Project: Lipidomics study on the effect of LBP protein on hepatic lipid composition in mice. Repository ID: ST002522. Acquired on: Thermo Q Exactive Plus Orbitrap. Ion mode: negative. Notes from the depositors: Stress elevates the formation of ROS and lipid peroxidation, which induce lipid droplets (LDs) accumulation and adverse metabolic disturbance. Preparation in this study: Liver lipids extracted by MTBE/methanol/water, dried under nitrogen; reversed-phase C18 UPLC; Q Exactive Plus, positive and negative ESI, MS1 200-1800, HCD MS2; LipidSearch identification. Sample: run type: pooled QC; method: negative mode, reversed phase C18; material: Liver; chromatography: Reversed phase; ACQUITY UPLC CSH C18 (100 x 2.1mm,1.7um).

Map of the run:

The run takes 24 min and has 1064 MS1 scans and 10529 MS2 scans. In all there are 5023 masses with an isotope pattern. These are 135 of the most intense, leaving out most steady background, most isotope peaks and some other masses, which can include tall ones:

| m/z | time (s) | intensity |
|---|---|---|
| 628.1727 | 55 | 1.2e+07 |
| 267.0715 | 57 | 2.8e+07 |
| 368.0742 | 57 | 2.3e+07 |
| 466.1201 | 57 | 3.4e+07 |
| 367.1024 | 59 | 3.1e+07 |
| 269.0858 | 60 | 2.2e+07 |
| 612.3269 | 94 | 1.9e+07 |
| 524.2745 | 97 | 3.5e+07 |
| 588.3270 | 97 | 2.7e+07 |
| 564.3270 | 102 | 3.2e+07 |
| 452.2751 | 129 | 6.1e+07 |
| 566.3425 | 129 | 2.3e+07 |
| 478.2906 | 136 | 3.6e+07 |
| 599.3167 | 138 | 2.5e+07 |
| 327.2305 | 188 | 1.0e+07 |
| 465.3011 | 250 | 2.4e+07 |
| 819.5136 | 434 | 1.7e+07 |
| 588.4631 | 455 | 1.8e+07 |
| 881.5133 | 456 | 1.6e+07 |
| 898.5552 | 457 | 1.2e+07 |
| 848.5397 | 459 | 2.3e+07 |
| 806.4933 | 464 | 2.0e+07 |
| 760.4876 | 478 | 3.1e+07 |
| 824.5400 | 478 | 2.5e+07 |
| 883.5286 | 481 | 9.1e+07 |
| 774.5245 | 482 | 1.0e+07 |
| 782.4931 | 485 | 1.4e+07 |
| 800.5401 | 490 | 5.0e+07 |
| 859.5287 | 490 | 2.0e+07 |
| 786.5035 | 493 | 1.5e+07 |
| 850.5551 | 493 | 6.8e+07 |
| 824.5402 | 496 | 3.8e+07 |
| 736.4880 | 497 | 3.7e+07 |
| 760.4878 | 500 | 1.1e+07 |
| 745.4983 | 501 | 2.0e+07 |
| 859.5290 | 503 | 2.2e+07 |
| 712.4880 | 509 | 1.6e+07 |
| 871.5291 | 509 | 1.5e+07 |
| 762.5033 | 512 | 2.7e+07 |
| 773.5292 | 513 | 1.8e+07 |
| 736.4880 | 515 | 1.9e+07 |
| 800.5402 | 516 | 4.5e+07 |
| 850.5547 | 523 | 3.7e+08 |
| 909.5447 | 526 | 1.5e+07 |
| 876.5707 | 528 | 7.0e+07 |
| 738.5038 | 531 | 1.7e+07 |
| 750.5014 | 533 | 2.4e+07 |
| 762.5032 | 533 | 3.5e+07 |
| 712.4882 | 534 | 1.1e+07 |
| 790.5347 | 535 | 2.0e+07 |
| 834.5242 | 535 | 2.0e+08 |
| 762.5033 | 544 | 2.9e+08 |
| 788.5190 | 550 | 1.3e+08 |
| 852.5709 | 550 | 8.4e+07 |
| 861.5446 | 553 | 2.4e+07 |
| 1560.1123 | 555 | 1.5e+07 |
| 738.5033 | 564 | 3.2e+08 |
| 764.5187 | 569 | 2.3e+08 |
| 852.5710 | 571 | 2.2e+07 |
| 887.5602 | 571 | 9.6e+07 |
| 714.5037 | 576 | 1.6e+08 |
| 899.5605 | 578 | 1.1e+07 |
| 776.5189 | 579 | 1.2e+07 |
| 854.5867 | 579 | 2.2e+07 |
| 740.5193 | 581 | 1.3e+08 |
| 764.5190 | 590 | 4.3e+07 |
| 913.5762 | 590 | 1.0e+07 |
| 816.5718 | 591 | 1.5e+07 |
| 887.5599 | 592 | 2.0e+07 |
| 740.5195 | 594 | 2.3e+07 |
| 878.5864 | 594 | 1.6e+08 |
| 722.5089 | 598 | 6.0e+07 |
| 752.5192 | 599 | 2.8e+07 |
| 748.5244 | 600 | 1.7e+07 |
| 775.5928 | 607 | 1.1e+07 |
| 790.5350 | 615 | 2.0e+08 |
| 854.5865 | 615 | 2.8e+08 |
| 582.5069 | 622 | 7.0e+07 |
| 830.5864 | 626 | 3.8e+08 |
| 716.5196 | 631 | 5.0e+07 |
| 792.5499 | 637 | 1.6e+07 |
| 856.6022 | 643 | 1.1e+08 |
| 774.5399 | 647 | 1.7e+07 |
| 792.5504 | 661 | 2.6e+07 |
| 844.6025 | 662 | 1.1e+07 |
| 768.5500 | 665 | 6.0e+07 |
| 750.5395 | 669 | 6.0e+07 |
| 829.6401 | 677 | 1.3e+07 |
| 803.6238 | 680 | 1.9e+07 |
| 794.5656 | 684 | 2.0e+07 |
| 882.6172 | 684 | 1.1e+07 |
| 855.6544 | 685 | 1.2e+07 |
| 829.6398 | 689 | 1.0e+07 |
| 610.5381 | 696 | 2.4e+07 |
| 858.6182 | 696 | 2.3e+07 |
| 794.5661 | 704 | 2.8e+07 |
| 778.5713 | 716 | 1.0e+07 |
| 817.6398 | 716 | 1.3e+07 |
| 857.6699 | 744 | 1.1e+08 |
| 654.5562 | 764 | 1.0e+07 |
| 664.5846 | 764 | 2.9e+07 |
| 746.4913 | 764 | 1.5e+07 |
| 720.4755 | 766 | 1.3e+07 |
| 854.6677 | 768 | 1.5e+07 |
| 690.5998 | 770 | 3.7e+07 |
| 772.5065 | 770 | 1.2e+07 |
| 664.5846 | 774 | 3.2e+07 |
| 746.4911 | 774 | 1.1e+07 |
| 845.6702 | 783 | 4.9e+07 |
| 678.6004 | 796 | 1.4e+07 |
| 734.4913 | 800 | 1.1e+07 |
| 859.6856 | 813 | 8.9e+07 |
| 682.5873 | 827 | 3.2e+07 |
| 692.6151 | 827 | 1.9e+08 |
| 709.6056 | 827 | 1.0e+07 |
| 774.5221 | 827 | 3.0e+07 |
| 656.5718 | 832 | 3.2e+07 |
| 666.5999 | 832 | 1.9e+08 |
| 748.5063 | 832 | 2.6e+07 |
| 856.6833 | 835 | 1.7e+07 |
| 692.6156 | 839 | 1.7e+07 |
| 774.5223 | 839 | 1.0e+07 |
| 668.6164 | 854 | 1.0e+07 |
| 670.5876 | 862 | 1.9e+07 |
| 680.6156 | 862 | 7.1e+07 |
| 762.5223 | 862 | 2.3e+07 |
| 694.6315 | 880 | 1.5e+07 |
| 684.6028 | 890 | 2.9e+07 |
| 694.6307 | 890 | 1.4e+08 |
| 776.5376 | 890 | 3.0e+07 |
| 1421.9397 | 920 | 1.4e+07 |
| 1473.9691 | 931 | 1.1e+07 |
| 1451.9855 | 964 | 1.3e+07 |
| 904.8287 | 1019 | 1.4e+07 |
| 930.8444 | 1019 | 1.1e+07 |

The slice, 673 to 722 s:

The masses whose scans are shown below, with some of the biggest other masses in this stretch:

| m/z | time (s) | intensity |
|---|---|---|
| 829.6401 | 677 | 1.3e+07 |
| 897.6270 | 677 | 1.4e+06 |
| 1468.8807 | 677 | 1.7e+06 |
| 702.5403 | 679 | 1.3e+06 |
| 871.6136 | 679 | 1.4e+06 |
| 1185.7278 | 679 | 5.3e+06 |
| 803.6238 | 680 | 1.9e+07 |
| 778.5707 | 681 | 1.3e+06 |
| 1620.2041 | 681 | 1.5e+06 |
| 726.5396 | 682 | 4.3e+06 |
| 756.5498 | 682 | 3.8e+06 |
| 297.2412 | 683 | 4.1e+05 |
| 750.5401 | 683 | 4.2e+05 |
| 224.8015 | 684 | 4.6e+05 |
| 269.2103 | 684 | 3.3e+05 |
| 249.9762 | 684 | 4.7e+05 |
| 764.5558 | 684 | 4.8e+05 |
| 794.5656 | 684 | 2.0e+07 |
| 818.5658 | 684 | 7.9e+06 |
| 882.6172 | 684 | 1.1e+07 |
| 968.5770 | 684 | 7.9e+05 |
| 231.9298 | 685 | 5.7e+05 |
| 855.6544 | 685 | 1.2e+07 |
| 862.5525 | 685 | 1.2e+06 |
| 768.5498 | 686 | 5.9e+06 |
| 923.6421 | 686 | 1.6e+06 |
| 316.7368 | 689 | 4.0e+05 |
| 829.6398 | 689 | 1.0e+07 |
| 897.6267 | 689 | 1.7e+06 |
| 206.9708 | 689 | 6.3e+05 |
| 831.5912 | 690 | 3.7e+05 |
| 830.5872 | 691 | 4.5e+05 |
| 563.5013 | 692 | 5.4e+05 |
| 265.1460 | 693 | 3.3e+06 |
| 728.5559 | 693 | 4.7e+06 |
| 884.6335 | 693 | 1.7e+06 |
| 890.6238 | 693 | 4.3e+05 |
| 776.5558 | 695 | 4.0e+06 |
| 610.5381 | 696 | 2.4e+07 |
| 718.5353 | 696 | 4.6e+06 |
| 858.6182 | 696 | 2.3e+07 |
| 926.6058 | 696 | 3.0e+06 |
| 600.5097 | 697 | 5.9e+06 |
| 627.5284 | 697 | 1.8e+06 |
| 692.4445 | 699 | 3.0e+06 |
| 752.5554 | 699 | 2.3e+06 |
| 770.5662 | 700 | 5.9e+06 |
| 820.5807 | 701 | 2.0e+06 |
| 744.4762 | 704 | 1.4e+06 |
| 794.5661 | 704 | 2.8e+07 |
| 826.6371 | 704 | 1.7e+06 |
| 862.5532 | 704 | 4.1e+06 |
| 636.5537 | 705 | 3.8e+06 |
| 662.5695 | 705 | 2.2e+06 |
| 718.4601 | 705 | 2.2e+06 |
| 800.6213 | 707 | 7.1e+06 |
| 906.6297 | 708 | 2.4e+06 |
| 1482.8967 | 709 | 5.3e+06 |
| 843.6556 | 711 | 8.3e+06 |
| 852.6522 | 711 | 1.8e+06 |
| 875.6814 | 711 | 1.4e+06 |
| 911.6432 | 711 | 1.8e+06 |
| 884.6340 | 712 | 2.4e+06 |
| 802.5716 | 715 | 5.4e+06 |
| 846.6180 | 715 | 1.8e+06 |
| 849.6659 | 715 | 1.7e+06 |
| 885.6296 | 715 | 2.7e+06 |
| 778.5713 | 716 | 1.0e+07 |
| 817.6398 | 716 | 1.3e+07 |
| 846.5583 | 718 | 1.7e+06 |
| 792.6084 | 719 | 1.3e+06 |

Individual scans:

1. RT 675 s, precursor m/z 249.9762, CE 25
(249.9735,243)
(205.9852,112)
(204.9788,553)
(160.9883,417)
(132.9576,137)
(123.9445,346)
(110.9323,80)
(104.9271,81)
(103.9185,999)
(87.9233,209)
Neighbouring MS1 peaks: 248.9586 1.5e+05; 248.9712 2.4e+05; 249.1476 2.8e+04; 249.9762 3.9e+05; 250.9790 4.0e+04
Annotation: Reads as inorganic or metal-containing ion. (p = 0.80)

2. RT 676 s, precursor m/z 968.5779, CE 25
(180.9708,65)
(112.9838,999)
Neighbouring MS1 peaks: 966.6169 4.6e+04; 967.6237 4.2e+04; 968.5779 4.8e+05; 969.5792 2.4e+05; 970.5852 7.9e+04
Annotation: Ion formula probably C49H86F3NO12P-. Another ion of the same compound would help confirm this. (p = 0.88).
Fragment ions:
  180.9708 CH4F2O6P-

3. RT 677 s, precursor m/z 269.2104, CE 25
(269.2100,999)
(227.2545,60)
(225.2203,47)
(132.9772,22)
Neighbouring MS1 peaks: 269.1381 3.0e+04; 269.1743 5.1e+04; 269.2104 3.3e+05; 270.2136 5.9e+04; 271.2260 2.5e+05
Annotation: Ion formula C16H29O3-; adduct and structure open. A better scan would help confirm this.

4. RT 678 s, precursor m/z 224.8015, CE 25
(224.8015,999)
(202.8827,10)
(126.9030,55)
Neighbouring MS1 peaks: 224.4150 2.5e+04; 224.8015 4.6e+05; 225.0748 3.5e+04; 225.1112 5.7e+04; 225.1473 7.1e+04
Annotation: Reads as inorganic or metal-containing ion. A better scan would help confirm this. (p = 0.78)

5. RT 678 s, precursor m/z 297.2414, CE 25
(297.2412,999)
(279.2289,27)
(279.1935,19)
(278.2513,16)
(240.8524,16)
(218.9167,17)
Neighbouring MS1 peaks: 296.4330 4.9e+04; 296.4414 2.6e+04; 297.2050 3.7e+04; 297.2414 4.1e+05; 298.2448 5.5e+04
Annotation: Ion formula probably C18H33O3-. A better scan would help confirm this.

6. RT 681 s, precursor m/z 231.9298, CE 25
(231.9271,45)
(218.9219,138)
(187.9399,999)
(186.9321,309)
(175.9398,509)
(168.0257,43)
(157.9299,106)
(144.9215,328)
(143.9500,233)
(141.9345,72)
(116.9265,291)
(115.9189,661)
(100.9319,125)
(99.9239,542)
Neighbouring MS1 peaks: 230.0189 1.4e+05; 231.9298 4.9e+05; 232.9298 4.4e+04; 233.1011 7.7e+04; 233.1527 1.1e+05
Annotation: Reads as inorganic or metal-containing ion. (p = 0.80)

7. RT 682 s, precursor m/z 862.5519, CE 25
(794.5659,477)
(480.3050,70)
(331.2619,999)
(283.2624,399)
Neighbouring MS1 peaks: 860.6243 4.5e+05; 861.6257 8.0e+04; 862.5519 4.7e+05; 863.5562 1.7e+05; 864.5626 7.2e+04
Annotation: Probably PE 40:4, C45H82NO8P, as [M-H+HCOONa]-. Another ion of the same compound would help confirm this. (p = 0.80).
Fragment ions:
  283.2624 C18H35O2-
  331.2619 C22H35O2-
  794.5659 C45H81NO8P- (CHNaO2 lost)

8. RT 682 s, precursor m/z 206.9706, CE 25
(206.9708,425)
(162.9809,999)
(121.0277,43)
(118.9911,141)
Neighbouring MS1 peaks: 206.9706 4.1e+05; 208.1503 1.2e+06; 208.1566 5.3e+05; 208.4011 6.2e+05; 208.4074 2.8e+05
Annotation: Reads as inorganic or metal-containing ion. A better scan would help confirm this. (p = 0.74)

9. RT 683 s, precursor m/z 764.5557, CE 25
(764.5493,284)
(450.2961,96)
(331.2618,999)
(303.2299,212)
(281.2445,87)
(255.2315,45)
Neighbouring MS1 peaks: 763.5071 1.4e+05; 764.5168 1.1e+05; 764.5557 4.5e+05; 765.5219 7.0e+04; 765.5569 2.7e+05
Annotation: C44H79NO7P-; most likely C44H80NO7P as [M-H]-. No structure assigned. (p = 0.98). Likely class: Glycerophospholipids.
Fragment ions:
  255.2315 C16H31O2-
  303.2299 C20H31O2-
  331.2618 C22H35O2-
  450.2961 C22H45NO6P-
  764.5493 precursor

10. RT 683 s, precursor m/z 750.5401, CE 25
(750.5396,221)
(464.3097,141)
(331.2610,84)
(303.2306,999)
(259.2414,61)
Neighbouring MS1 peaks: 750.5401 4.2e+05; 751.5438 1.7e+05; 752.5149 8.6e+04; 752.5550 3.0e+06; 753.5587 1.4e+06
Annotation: Tentatively the lipid PE O-38:5 (C43H78NO7P, [M-H]-). (p = 0.50).
Fragment ions:
  259.2414 C19H31-
  303.2306 C20H31O2-
  331.2610 C22H35O2-
  464.3097 C23H47NO6P-
  750.5396 precursor

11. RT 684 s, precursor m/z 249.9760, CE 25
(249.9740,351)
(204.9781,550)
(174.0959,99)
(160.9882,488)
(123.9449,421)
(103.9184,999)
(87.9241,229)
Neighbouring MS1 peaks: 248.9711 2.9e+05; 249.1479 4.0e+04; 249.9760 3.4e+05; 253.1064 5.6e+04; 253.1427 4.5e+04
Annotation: Reads as inorganic or metal-containing ion. (p = 0.80)

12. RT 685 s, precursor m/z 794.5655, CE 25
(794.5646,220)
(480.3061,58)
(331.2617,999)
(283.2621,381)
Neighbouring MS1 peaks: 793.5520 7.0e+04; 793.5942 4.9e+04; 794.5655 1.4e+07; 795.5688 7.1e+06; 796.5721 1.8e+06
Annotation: Comes out with scan 7, and together they fit one molecule, C45H82NO8P, as [M-H+HCOONa]- there and [M-H]- here. Lipid: PE 18:0_22:4 (C45H82NO8P, [M-H]-).
Fragment ions:
  283.2621 C18H35O2-
  331.2617 C22H35O2-
  480.3061 C23H47NO7P-
  794.5646 precursor

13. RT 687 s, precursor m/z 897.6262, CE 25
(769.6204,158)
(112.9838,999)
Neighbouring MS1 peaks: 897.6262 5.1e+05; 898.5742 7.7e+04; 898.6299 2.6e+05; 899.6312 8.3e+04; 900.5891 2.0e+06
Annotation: Ion formula probably C47H91N2NaO10P-. Another ion of the same compound would help confirm this. (p = 0.84).
Fragment ions:
  112.9838 C2H2NaO4-

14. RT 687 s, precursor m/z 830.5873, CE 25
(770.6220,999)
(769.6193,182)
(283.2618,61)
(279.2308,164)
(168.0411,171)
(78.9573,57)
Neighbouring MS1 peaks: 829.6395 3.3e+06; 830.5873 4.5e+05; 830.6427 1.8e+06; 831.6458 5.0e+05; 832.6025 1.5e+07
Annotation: Ion formula C45H85NO10P-; adduct and structure open. A better scan would help confirm this. The spectrum may be mixed.

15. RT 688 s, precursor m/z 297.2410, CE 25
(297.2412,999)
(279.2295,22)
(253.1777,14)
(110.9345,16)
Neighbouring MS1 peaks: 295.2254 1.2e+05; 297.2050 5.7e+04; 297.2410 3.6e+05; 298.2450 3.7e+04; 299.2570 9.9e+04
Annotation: Ion formula probably C18H33O3-. A better scan would help confirm this.

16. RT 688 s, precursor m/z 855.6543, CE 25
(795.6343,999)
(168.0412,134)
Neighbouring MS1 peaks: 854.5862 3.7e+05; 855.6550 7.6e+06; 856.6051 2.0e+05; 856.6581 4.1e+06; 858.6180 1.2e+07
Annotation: Level 3: SM 42:3;O2 | C47H91N2O6P | [M+HCOO]-. Sum composition; the individual chains are not resolved.
Fragment ions:
  168.0412 C4H11NO4P-
  795.6343 C46H88N2O6P- (C2H4O2 lost)

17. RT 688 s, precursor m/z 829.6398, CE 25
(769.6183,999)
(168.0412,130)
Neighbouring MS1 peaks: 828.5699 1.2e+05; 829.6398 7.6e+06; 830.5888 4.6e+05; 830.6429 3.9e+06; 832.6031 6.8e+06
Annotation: [M+HCOO]- of SM 40:2;O2, C45H89N2O6P. (p = 0.91).
Fragment ions:
  168.0412 C4H11NO4P-
  769.6183 C44H86N2O6P- (C2H4O2 lost)

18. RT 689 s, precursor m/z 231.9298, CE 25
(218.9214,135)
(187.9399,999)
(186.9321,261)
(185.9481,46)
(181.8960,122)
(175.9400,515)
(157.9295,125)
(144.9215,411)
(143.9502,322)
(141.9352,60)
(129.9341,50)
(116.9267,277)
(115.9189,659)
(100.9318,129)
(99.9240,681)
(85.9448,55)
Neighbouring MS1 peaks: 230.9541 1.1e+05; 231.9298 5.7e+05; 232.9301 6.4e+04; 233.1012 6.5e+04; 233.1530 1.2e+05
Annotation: Reads as inorganic or metal-containing ion. (p = 0.80)

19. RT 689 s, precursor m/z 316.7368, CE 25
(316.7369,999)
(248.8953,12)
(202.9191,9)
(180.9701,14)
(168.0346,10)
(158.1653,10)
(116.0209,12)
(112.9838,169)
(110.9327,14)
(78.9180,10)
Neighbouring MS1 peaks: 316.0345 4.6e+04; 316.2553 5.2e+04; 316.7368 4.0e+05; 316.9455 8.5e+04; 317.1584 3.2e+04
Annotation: Reads as inorganic or metal-containing ion. (p = 0.80)

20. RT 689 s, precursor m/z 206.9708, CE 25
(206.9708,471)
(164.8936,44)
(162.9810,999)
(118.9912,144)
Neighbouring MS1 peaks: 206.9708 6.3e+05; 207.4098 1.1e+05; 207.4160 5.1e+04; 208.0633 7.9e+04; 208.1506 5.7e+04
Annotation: Reads as inorganic or metal-containing ion. A better scan would help confirm this. (p = 0.78)

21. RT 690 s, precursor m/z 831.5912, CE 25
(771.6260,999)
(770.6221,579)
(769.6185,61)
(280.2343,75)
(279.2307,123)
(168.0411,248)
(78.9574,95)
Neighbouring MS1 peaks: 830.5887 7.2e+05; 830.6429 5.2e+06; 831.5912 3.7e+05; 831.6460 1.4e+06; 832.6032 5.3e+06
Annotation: Ion formula probably C45H85NO10P-. What was isolated is the M+1 isotope of that ion. The spectrum may be mixed.

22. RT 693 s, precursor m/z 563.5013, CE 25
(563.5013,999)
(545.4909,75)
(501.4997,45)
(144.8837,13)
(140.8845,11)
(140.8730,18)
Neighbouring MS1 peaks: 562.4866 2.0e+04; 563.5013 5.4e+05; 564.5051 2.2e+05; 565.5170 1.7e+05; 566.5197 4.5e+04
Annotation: C36H67O4-; most likely C36H68O4 as [M-H]-. No structure assigned. (p = 0.99). Likely class: Fatty Acyls.
Fragment ions:
  501.4997 C35H65O- (CH2O3 lost)
  545.4909 C36H65O3- (H2O lost)
  563.5013 precursor

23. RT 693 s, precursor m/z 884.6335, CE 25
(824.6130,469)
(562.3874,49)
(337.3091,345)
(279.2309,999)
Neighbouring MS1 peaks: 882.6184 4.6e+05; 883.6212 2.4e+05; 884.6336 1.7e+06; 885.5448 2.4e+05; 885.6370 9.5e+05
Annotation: The fragments point to phosphatidylcholine: PC 18:2_22:1, C48H90NO8P, [M+HCOO]-.
Fragment ions:
  279.2309 C18H31O2-
  337.3091 C22H41O2-
  824.6130 C47H87NO8P- (C2H4O2 lost)

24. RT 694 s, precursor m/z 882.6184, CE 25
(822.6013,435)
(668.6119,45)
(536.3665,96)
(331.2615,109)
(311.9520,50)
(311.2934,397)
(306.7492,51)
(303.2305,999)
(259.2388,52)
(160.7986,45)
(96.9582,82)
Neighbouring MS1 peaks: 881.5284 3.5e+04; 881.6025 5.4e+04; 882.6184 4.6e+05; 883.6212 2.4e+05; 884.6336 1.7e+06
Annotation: Tentatively the lipid PC 40:4 (C48H88NO8P, [M+HCOO]-). (p = 0.53).
Fragment ions:
  303.2305 C20H31O2-
  311.2934 C20H39O2-
  331.2615 C22H35O2-
  536.3665 C27H55NO7P-

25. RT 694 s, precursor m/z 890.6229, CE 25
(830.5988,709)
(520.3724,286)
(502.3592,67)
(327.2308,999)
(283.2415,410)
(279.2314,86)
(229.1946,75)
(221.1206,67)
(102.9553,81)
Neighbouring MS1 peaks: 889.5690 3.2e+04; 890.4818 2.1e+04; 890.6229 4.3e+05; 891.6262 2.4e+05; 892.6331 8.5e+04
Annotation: Tentatively the lipid PC O-42:7 (C50H88NO7P, [M+HCOO]-). (p = 0.66).
Fragment ions:
  229.1946 C17H25-
  279.2314 C18H31O2-
  283.2415 C21H31-
  327.2308 C22H31O2-
  520.3724 C27H55NO6P-
  830.5988 C49H85NO7P- (C2H4O2 lost)

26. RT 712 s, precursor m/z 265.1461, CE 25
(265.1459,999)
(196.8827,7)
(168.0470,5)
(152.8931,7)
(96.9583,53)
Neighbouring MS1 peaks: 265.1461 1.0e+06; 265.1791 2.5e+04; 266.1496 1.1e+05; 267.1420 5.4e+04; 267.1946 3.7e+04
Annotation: Ion formula probably C12H25O4S-.

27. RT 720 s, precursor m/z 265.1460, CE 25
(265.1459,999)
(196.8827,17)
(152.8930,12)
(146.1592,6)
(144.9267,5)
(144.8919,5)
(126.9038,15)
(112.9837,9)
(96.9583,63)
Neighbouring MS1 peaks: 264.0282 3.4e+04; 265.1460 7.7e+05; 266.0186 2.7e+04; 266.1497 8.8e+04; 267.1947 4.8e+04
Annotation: Reads as inorganic or metal-containing ion. (p = 0.80)

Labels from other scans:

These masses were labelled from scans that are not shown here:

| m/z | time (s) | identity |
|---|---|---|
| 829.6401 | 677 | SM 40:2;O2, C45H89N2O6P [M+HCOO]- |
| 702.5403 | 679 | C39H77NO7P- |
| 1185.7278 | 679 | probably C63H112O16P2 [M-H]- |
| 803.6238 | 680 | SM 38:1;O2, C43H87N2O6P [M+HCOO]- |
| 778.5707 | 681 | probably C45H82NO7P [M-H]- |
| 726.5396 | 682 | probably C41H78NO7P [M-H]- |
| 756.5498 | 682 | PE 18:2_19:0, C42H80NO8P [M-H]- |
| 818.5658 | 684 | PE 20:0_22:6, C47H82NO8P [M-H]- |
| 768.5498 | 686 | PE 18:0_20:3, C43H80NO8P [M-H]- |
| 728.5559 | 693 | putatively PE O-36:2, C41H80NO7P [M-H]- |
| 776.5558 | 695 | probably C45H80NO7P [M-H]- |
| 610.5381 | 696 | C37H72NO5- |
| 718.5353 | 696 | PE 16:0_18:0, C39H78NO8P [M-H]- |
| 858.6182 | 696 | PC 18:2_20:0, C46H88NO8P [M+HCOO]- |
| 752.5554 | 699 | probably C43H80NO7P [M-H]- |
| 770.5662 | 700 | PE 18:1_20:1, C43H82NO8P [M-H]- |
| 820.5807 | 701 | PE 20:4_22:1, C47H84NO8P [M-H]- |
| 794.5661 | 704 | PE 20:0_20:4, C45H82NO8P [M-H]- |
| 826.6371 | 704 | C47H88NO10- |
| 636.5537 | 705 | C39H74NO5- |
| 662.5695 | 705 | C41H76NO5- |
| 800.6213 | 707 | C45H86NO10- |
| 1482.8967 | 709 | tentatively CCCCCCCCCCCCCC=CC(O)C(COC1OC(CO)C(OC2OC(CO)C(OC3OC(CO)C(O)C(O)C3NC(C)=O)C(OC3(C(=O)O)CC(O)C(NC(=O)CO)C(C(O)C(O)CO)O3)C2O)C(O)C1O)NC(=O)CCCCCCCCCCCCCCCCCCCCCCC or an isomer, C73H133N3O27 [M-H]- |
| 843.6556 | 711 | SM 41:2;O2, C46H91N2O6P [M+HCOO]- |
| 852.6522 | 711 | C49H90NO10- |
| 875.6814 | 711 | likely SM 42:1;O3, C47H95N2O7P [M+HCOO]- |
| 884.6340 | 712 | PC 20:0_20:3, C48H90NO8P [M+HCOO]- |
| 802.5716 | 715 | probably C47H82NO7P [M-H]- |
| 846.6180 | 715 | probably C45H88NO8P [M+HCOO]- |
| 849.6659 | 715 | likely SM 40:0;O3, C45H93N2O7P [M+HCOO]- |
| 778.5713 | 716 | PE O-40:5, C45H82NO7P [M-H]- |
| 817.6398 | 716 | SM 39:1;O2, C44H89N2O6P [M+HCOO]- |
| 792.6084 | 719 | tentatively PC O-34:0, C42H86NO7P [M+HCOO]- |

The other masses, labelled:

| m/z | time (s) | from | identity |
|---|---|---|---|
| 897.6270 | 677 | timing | probably [M+HCOO+HCOONa]- of the molecule that gives 829.6401 (SM 40:2;O2) |
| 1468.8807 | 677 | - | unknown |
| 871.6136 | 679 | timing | probably [M+HCOO+HCOONa]- of the molecule that gives 803.6238 (SM 38:1;O2) |
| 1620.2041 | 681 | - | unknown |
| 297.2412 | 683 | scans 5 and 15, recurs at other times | tentatively C18H33O3- (perhaps background, or a peak's tail) |
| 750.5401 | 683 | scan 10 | tentatively PE O-38:5, C43H78NO7P [M-H]- |
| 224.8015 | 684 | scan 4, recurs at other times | probably an inorganic or metal-containing ion (perhaps background, or a peak's tail) |
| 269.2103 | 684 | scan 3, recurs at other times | probably C16H29O3- (perhaps background, or a peak's tail) |
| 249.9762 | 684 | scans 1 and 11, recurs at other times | probably an inorganic or metal-containing ion (perhaps background, or a peak's tail) |
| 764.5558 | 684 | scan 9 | probably C44H80NO7P [M-H]- |
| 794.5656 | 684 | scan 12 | PE 18:0_22:4, C45H82NO8P [M-H]- |
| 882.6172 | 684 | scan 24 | tentatively PC 40:4, C48H88NO8P [M+HCOO]- |
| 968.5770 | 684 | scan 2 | tentatively C49H86F3NO12P- |
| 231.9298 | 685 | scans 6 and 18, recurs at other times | probably an inorganic or metal-containing ion (perhaps background, or a peak's tail) |
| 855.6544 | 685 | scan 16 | SM 42:3;O2, C47H91N2O6P [M+HCOO]- |
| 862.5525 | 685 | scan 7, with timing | probably [M-H+HCOONa]- of the molecule that gives 794.5656 (PE 18:0_22:4) |
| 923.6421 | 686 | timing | probably [M+HCOO+HCOONa]- of the molecule that gives 855.6544 (SM 42:3;O2) |
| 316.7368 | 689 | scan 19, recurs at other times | probably an inorganic or metal-containing ion (perhaps background, or a peak's tail) |
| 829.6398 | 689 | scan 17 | SM 40:2;O2, C45H89N2O6P [M+HCOO]- |
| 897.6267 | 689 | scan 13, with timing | probably [M+HCOO+HCOONa]- of the molecule that gives 829.6398 (SM 40:2;O2) |
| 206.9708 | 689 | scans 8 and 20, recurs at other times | probably an inorganic or metal-containing ion (perhaps background, or a peak's tail) |
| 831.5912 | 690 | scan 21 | perhaps an isotope peak of C45H85NO10P- |
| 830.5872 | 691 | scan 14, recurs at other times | probably C45H85NO10P- (the spectrum may be mixed) (perhaps background, or a peak's tail) |
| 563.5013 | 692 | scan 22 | probably C36H68O4 [M-H]- |
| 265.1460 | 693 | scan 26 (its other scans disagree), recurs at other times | tentatively C12H25O4S- (perhaps background, or a peak's tail) |
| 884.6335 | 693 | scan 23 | PC 18:2_22:1, C48H90NO8P [M+HCOO]- |
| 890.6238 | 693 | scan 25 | tentatively PC O-42:7, C50H88NO7P [M+HCOO]- |
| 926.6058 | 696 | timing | probably [M+HCOO+HCOONa]- of the molecule that gives 858.6182 (PC 18:2_20:0) |
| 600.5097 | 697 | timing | probably [M+Cl]- of the molecule that gives 610.5381 (C36H71NO3) |
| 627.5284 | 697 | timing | probably [M+NO3]- of the molecule that gives 610.5381 (C36H71NO3) |
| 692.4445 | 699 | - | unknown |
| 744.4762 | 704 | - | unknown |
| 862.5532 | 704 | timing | probably [M-H+HCOONa]- of the molecule that gives 794.5661 (PE 20:0_20:4) |
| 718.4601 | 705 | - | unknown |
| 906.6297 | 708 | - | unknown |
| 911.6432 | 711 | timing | probably [M+HCOO+HCOONa]- of the molecule that gives 843.6556 (SM 41:2;O2) |
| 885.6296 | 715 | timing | probably [M+HCOO+HCOONa]- of the molecule that gives 817.6398 (SM 39:1;O2) |
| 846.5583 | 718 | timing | probably [M-H+HCOONa]- of the molecule that gives 778.5713 (PE O-40:5) |

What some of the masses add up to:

- At 677 s, 2 masses probably come from one molecule, SM 40:2;O2 (C45H89N2O6P): 829.6401 [M+HCOO]- and 897.6270 [M+HCOO+HCOONa]-.
- At 680 s, 2 masses probably come from one molecule, SM 38:1;O2 (C43H87N2O6P): 803.6238 [M+HCOO]- and 871.6136 [M+HCOO+HCOONa]-.
- At 684 s, 2 masses probably come from one molecule, PE 18:0_22:4 (C45H82NO8P): 794.5656 [M-H]- and 862.5525 [M-H+HCOONa]-.
- At 685 s, 2 masses probably come from one molecule, SM 42:3;O2 (C47H91N2O6P): 855.6544 [M+HCOO]- and 923.6421 [M+HCOO+HCOONa]-.
- At 689 s, 2 masses probably come from one molecule, SM 40:2;O2 (C45H89N2O6P): 829.6398 [M+HCOO]- and 897.6267 [M+HCOO+HCOONa]-.
- At 696 s, 2 masses probably come from one molecule, PC 18:2_20:0 (C46H88NO8P): 858.6182 [M+HCOO]- and 926.6058 [M+HCOO+HCOONa]-.
- At 696 s, 3 masses probably come from one molecule, C36H71NO3: 610.5381 [M+HCOO]-, 600.5097 [M+Cl]- and 627.5284 [M+NO3]-.
- At 704 s, 2 masses probably come from one molecule, PE 20:0_20:4 (C45H82NO8P): 794.5661 [M-H]- and 862.5532 [M-H+HCOONa]-.
- At 711 s, 2 masses probably come from one molecule, SM 41:2;O2 (C46H91N2O6P): 843.6556 [M+HCOO]- and 911.6432 [M+HCOO+HCOONa]-.
- At 716 s, 2 masses probably come from one molecule, SM 39:1;O2 (C44H89N2O6P): 817.6398 [M+HCOO]- and 885.6296 [M+HCOO+HCOONa]-.
- At 716 s, 2 masses probably come from one molecule, PE O-40:5 (C45H82NO7P): 778.5713 [M-H]- and 846.5583 [M-H+HCOONa]-.